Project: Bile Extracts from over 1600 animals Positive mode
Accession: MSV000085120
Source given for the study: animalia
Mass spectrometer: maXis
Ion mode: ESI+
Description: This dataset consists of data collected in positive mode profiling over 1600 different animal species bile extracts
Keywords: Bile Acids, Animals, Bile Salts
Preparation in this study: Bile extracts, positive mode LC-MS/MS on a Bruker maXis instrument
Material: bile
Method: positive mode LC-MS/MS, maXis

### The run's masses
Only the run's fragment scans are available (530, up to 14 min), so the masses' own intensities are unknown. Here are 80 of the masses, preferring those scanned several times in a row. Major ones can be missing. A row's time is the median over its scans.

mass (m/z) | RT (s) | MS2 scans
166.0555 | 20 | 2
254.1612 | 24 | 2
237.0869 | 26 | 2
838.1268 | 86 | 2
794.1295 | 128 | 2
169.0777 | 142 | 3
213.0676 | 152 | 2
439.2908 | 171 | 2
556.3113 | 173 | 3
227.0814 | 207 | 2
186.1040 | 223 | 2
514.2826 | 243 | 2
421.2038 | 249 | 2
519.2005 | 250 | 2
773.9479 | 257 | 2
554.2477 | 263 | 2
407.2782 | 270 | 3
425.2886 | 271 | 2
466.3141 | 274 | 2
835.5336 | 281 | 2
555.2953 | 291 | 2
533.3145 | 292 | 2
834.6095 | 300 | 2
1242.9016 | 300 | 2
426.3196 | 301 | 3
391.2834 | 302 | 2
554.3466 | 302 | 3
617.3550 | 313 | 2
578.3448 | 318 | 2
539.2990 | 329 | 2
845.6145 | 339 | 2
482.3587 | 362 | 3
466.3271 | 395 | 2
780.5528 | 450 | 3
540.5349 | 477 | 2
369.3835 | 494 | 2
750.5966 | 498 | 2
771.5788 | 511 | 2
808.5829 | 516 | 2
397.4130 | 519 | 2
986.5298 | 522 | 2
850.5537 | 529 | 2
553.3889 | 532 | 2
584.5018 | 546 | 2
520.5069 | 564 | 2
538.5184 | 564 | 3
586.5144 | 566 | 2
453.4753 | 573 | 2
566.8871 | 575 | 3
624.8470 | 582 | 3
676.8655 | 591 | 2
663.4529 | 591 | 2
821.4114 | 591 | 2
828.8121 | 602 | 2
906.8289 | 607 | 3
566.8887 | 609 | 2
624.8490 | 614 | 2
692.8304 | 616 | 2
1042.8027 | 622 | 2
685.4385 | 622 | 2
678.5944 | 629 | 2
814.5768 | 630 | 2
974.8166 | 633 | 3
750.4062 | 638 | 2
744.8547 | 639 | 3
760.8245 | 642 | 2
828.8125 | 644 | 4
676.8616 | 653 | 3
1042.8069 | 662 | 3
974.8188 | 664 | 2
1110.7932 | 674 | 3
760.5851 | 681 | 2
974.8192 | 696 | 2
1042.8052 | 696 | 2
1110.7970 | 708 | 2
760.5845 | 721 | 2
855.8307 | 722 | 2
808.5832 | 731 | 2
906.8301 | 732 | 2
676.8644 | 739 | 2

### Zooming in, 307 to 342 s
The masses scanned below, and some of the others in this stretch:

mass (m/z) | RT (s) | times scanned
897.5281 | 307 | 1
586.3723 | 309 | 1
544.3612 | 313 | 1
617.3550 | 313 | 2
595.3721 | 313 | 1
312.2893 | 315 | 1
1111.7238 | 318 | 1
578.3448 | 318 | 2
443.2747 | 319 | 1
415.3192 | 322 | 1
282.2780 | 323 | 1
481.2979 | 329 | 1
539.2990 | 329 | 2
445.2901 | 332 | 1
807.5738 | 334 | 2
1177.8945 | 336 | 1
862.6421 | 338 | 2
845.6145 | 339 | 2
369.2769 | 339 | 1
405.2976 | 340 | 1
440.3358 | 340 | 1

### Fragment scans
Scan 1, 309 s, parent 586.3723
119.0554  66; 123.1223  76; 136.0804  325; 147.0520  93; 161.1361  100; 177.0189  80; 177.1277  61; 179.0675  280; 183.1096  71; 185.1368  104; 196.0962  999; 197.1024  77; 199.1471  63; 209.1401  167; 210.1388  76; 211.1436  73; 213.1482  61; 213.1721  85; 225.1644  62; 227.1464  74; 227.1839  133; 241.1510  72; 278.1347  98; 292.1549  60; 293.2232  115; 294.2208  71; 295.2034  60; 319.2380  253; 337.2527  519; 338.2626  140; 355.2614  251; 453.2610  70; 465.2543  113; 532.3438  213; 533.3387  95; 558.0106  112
Ion C34H52NO7+, likely [M+H]+ of C34H51NO7; structure open. Confidence 0.79. Class: Steroids and steroid derivatives.
Peaks:
532.3438 C34H46NO4+
453.2610 C28H37O5+
355.2614 C24H35O2+
337.2527 C24H33O+
295.2034 C21H27O+
294.2208 C21H28N+
292.1549 C16H22NO4+
225.1644 C17H21+
213.1482 C12H21O3+
209.1401 C9H21O5+
199.1471 C15H19+
196.0962 C10H14NO3+
177.1277 C12H17O+
177.0189 C9H5O4+
Ranked candidates for C34H51NO7 [M+H]+:
COC(=O)C(Cc1ccc(O)cc1)NC(=O)CCC(C)C1CCC2C3C(O)CC4CC(O)CCC4(C)C3CC(O)C12C (in silico) (11%)
COc1ccc(CC(NC(=O)CCC(C)C2CCC3C4C(O)CC5CC(O)CCC5(C)C4CC(O)C23C)C(=O)O)cc1 (in silico) (8%)
CC(CCC(=O)O)C1CCC2C3C(O)CC4CC(OCCNC(=O)Cc5ccc(O)cc5)CCC4(C)C3CC(O)C12C (7%)
not listed (74%)

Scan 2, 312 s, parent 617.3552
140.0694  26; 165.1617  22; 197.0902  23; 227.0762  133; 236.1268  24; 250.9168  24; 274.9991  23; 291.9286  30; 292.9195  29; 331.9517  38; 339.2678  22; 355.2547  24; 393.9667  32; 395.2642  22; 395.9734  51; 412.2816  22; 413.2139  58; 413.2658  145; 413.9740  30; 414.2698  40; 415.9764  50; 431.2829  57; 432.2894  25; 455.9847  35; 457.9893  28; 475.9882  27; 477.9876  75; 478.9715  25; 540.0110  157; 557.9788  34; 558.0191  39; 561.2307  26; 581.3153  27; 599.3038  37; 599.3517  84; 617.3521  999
Ion formula C35H50N2NaO6+; adduct and structure open. Another ion of the same compound would help confirm this.

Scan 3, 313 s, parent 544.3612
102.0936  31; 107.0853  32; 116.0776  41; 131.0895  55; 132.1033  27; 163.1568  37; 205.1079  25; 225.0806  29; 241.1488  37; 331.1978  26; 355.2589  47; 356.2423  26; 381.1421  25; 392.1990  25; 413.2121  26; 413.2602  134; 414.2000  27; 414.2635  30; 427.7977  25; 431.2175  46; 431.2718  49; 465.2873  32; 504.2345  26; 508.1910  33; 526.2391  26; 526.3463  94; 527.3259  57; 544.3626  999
Ion formula C30H51NNaO6+; adduct and structure open. Another ion of the same compound would help confirm this.

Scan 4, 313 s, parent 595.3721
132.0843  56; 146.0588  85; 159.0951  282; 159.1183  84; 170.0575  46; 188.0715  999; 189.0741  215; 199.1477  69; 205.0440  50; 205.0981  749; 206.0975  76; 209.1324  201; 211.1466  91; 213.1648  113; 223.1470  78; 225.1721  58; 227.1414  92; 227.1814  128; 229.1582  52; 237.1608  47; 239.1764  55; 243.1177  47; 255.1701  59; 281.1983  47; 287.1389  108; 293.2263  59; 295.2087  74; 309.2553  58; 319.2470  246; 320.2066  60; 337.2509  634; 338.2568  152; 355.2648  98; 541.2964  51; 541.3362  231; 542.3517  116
C35H50N2O6, seen as [M+H]+. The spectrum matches Trp-CA, CC(CCC(=O)NC(Cc1c[nH]c2ccccc12)C(=O)O)C1CCC2C3C(O)CC4CC(O)CCC4(C)C3CC(O)C12C (MSI level 2). Isomers are not excluded.
Peaks:
542.3517 C32H48NO6+
355.2648 C24H35O2+
319.2470 C17H35O5+
293.2263 C22H29+
287.1389 C16H19N2O3+ from *C(C)CCC(=O)NC(Cc1c[nH]c2ccccc12)C(=O)O
239.1764 C13H23N2O2+
237.1608 C13H21N2O2+
229.1582 C16H21O+
227.1814 C17H23+
223.1470 C17H19+
213.1648 C16H21+
209.1324 C16H17+
206.0975 C15H12N+
205.0981 C11H13N2O2+ from *NC(Cc1c[nH]c2ccccc12)C(=O)O
199.1477 C15H19+
188.0715 C11H10NO2+ from *C(Cc1c[nH]c2ccccc12)C(=O)O
159.1183 C12H15+
146.0588 C9H8NO+

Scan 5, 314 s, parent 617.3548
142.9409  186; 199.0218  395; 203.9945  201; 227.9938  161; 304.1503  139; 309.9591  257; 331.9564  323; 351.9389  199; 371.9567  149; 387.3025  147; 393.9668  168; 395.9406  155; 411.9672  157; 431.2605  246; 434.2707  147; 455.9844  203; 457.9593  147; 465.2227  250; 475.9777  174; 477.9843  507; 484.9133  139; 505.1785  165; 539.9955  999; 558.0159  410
Comes out with scan 4, and together they fit one molecule, C35H50N2O6, as [M+H]+ there and [M+Na]+ here. The ion is then C35H50N2NaO6+.

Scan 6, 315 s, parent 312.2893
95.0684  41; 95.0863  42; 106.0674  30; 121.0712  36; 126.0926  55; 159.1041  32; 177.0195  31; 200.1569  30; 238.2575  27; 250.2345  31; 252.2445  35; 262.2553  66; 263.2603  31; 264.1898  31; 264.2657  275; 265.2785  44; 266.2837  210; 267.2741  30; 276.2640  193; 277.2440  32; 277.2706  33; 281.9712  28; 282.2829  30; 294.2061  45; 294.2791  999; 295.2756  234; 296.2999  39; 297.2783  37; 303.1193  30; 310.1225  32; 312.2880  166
Ion formula C19H38NO2+; adduct and structure open. Confidence 1.00.
Peaks:
312.2880 precursor
294.2791 C19H36NO+
266.2837 C18H36N+
262.2553 C18H32N+
126.0926 C7H12NO+
95.0863 C7H11+

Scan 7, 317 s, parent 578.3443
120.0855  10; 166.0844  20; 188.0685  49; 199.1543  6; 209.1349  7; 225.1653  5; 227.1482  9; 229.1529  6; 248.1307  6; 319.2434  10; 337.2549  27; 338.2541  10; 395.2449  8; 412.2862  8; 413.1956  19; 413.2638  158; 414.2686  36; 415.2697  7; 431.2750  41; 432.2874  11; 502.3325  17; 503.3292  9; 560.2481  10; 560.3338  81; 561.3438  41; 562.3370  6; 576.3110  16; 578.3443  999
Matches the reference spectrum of Phe-CA. Formula C33H49NO6, ion [M+Na]+, structure CC(CCC(=O)NC(Cc1ccccc1)C(=O)O)C1CCC2C3C(O)CC4CC(O)CCC4(C)C3CC(O)C12C.
Peaks:
578.3443 precursor
560.3338 C33H47NNaO5+
432.2874 C27H39NNaO2+
413.2638 C24H38NaO4+
337.2549 C24H33O+
188.0685 C9H11NNaO2+
166.0844 C7H13NNaO2+

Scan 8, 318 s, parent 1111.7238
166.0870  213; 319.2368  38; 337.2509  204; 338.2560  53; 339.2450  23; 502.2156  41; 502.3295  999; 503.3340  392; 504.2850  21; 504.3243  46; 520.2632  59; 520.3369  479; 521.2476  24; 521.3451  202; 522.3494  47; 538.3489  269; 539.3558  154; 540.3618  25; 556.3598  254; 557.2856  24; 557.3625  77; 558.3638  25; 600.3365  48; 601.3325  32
Elutes with scan 7, and the two masses fit one molecule, C33H49NO6, as [M+Na]+ there and [2M+H]+ here. That would make the ion C66H99N2O12+.
Peaks:
504.3243 C36H42NO+
502.3295 C33H44NO3+
502.2156 C37H28NO+
166.0870 C9H12NO2+

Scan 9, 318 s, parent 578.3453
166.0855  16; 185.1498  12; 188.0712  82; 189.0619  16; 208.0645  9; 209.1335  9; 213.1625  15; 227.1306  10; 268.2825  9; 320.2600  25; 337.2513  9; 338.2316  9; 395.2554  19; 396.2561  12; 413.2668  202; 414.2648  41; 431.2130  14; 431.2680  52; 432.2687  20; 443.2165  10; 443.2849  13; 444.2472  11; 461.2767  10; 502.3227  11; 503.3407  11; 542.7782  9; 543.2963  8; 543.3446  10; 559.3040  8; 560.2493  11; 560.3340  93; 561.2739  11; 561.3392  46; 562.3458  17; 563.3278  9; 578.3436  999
Tentatively Phe-CA, CC(CCC(=O)NC(Cc1ccccc1)C(=O)O)C1CCC2C3C(O)CC4CC(O)CCC4(C)C3CC(O)C12C or a related isomer (C33H49NO6, [M+Na]+). Confidence 0.59. Class: Steroids and steroid derivatives.
Peaks:
578.3436 precursor
560.3340 C33H47NNaO5+
503.3407 C30H47O6+
396.2561 C25H34NO3+
320.2600 C20H34NO2+
209.1335 C16H17+
188.0712 C11H10NO2+
Ranked candidates for C33H49NO6 [M+Na]+:
Phe-CA, CC(CCC(=O)NC(Cc1ccccc1)C(=O)O)C1CCC2C3C(O)CC4CC(O)CCC4(C)C3CC(O)C12C (37%)
CCOC(=O)c1cccc(NC(=O)CCC(C)C2CCC3C4C(O)CC5CC(O)CCC5(C)C4CC(O)C23C)c1 (4%)
CCOC(=O)c1ccc(NC(=O)CCC(C)C2CCC3C4C(O)CC5CC(O)CCC5(C)C4CC(O)C23C)cc1 (3%)
not listed (56%)

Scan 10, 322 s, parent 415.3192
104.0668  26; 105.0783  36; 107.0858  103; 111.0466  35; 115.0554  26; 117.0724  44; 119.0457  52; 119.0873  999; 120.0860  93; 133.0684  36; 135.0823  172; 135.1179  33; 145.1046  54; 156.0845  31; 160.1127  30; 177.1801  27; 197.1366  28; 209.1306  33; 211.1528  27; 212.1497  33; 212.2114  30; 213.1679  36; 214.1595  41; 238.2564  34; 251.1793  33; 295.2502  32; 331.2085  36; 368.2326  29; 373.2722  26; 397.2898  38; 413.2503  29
Ion C27H43O3+, likely [M+H-2H2O]+ of C27H46O5; structure open. A better scan would help confirm this. Confidence 0.82.
Peaks:
135.0823 C9H11O+
119.0873 C9H11+
107.0858 C8H11+
Ranked candidates for C27H46O5 [M+H-2H2O]+:
1beta,3alpha,7alpha-trihydroxy-5beta-cholestan-26-oic acid, CC(CCCC(C)C1CCC2C3C(O)CC4CC(O)CC(O)C4(C)C3CCC12C)C(=O)O (41%)
CC(CCCC(C)C1CC(O)C2C3C(O)CC4CC(O)CCC4(C)C3CCC12C)C(=O)O (7%)
CC(CCCC(C)C1CCC2C3C(O)C(O)C4CC(O)CCC4(C)C3CCC12C)C(=O)O (5%)
trihydroxycholestanoic acid, CC(CCCC(C)C1CCC2C3C(O)CC4CC(O)CCC4(C)C3CC(O)C12C)C(=O)O (3%)
not listed (44%)

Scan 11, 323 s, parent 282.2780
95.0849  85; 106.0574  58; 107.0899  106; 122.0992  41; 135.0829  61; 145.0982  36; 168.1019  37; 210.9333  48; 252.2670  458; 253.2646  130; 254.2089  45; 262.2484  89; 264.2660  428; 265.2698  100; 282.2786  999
Ion formula C18H36NO+; adduct and structure open. A better scan would help confirm this.

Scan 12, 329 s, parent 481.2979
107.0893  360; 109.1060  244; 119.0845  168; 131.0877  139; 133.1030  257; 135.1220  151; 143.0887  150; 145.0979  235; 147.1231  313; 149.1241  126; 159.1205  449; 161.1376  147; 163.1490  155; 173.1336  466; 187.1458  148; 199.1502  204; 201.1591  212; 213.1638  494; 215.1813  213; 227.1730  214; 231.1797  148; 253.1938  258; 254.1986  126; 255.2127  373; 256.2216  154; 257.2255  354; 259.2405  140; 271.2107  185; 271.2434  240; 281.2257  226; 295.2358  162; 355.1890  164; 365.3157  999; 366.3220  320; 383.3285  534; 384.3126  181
Ion C27H45O5S+, likely [M+H-2H2O]+ of C27H48O7S; structure open. Confidence 0.77. Class: Steroids and steroid derivatives.
Peaks:
383.3285 C27H43O+
281.2257 C21H29+
271.2107 C16H31OS+
259.2405 C19H31+
257.2255 C19H29+
253.1938 C19H25+
231.1797 C13H27OS+
213.1638 C16H21+
173.1336 C13H17+
163.1490 C12H19+
161.1376 C9H21S+
159.1205 C9H19S+
143.0887 C8H15S+
131.0877 C7H15S+
119.0845 C9H11+

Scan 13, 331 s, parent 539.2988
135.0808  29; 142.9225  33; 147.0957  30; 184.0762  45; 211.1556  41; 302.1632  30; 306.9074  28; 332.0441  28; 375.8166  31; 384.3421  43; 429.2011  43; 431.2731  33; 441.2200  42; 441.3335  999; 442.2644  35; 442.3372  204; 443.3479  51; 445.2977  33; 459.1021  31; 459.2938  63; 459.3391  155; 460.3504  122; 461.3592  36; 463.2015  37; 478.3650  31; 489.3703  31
Ion C27H48NaO7S+, likely [M+Na]+ of C27H48O7S; structure open. A better scan would help confirm this. Confidence 0.72.
Peaks:
459.2938 C26H44NaO3S+
443.3479 C27H48NaO3+
441.3335 C27H46NaO3+

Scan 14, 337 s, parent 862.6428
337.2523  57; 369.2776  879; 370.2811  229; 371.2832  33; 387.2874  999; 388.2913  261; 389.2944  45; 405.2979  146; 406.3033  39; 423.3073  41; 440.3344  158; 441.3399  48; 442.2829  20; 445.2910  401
Tentative composition C50H88NO10+. Another ion of the same compound would help confirm this. Confidence 0.69.
Peaks:
405.2979 C25H41O4+
387.2874 C25H39O3+
369.2776 C25H37O2+
337.2523 C24H33O+

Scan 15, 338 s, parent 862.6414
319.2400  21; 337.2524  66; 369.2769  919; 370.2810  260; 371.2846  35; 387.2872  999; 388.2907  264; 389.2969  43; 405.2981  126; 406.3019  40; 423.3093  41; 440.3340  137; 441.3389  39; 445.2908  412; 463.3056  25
Tentative composition C50H88NO10+. Another ion of the same compound would help confirm this. Confidence 0.88.
Peaks:
405.2981 C25H41O4+
387.2872 C25H39O3+
369.2769 C25H37O2+
337.2524 C24H33O+

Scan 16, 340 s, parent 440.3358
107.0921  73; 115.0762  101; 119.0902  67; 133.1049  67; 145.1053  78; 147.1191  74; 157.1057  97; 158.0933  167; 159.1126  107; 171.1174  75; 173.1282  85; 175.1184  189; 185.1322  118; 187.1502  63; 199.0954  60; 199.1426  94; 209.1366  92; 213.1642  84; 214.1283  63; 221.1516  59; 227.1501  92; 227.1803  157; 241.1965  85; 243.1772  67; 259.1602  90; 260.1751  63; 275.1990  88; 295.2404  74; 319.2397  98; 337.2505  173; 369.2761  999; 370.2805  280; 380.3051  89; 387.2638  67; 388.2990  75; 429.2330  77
[M+NH4]+ of C25H42O5; probably Cholic Acid, Methyl Ester, COC(=O)CCC(C)C1CCC2C3C(O)CC4CC(O)CCC4(C)C3CC(O)C12C or a near isomer. Confidence 0.79. Class: Steroids and steroid derivatives.
Peaks:
369.2761 C25H37O2+
337.2505 C24H33O+
295.2404 C22H31+
241.1965 C18H25+
227.1803 C17H23+
221.1516 C14H21O2+
213.1642 C16H21+
209.1366 C9H21O5+
199.0954 C10H15O4+
187.1502 C14H19+
185.1322 C14H17+
171.1174 C13H15+
115.0762 C6H11O2+
Ranked candidates for C25H42O5 [M+NH4]+:
Cholic Acid, Methyl Ester, COC(=O)CCC(C)C1CCC2C3C(O)CC4CC(O)CCC4(C)C3CC(O)C12C (8%)
COC(=O)CCC(C)C1CC(O)C2C3C(O)CC4CC(O)CCC4(C)C3CCC12C (6%)
not listed (86%)

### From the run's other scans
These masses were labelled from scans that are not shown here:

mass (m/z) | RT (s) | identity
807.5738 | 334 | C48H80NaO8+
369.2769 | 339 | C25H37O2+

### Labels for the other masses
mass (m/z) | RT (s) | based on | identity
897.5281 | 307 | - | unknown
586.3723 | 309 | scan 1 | probably C34H51NO7 [M+H]+
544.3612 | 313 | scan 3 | probably C30H51NNaO6+
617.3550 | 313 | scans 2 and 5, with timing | probably [M+Na]+ of the molecule that gives 595.3721 (putatively Trp-CA)
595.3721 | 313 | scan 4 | putatively Trp-CA, C35H50N2O6 [M+H]+
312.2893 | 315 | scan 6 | C19H38NO2+
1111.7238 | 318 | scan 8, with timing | probably [2M+H]+ of the molecule that gives 578.3448 (putatively Phe-CA)
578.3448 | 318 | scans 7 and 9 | putatively Phe-CA, C33H49NO6 [M+Na]+
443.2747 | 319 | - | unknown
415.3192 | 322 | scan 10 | probably C27H46O5 [M+H-2H2O]+
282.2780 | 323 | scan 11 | probably C18H36NO+
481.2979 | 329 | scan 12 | probably C27H48O7S [M+H-2H2O]+
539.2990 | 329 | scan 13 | probably C27H48O7S [M+Na]+
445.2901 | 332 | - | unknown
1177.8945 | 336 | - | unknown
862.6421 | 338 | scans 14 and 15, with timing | probably [2M+NH4]+ of the molecule that gives 440.3358 (likely Cholic Acid, Methyl Ester or an isomer)
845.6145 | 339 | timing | probably [2M+H]+ of the molecule that gives 440.3358 (likely Cholic Acid, Methyl Ester or an isomer)
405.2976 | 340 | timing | probably [M+H-H2O]+ of the molecule that gives 440.3358 (likely Cholic Acid, Methyl Ester or an isomer)
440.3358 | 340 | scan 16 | likely Cholic Acid, Methyl Ester or an isomer, C25H42O5 [M+NH4]+

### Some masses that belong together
- At 313 s, 2 masses probably come from one molecule, putatively Trp-CA (C35H50N2O6): 595.3721 [M+H]+ and 617.3550 [M+Na]+.
- At 318 s, 2 masses probably come from one molecule, putatively Phe-CA (C33H49NO6): 578.3448 [M+Na]+ and 1111.7238 [2M+H]+.
- At 340 s, 4 masses probably come from one molecule, likely Cholic Acid, Methyl Ester or an isomer (C25H42O5): 440.3358 [M+NH4]+, 405.2976 [M+H-H2O]+, 845.6145 [2M+H]+ and 862.6421 [2M+NH4]+.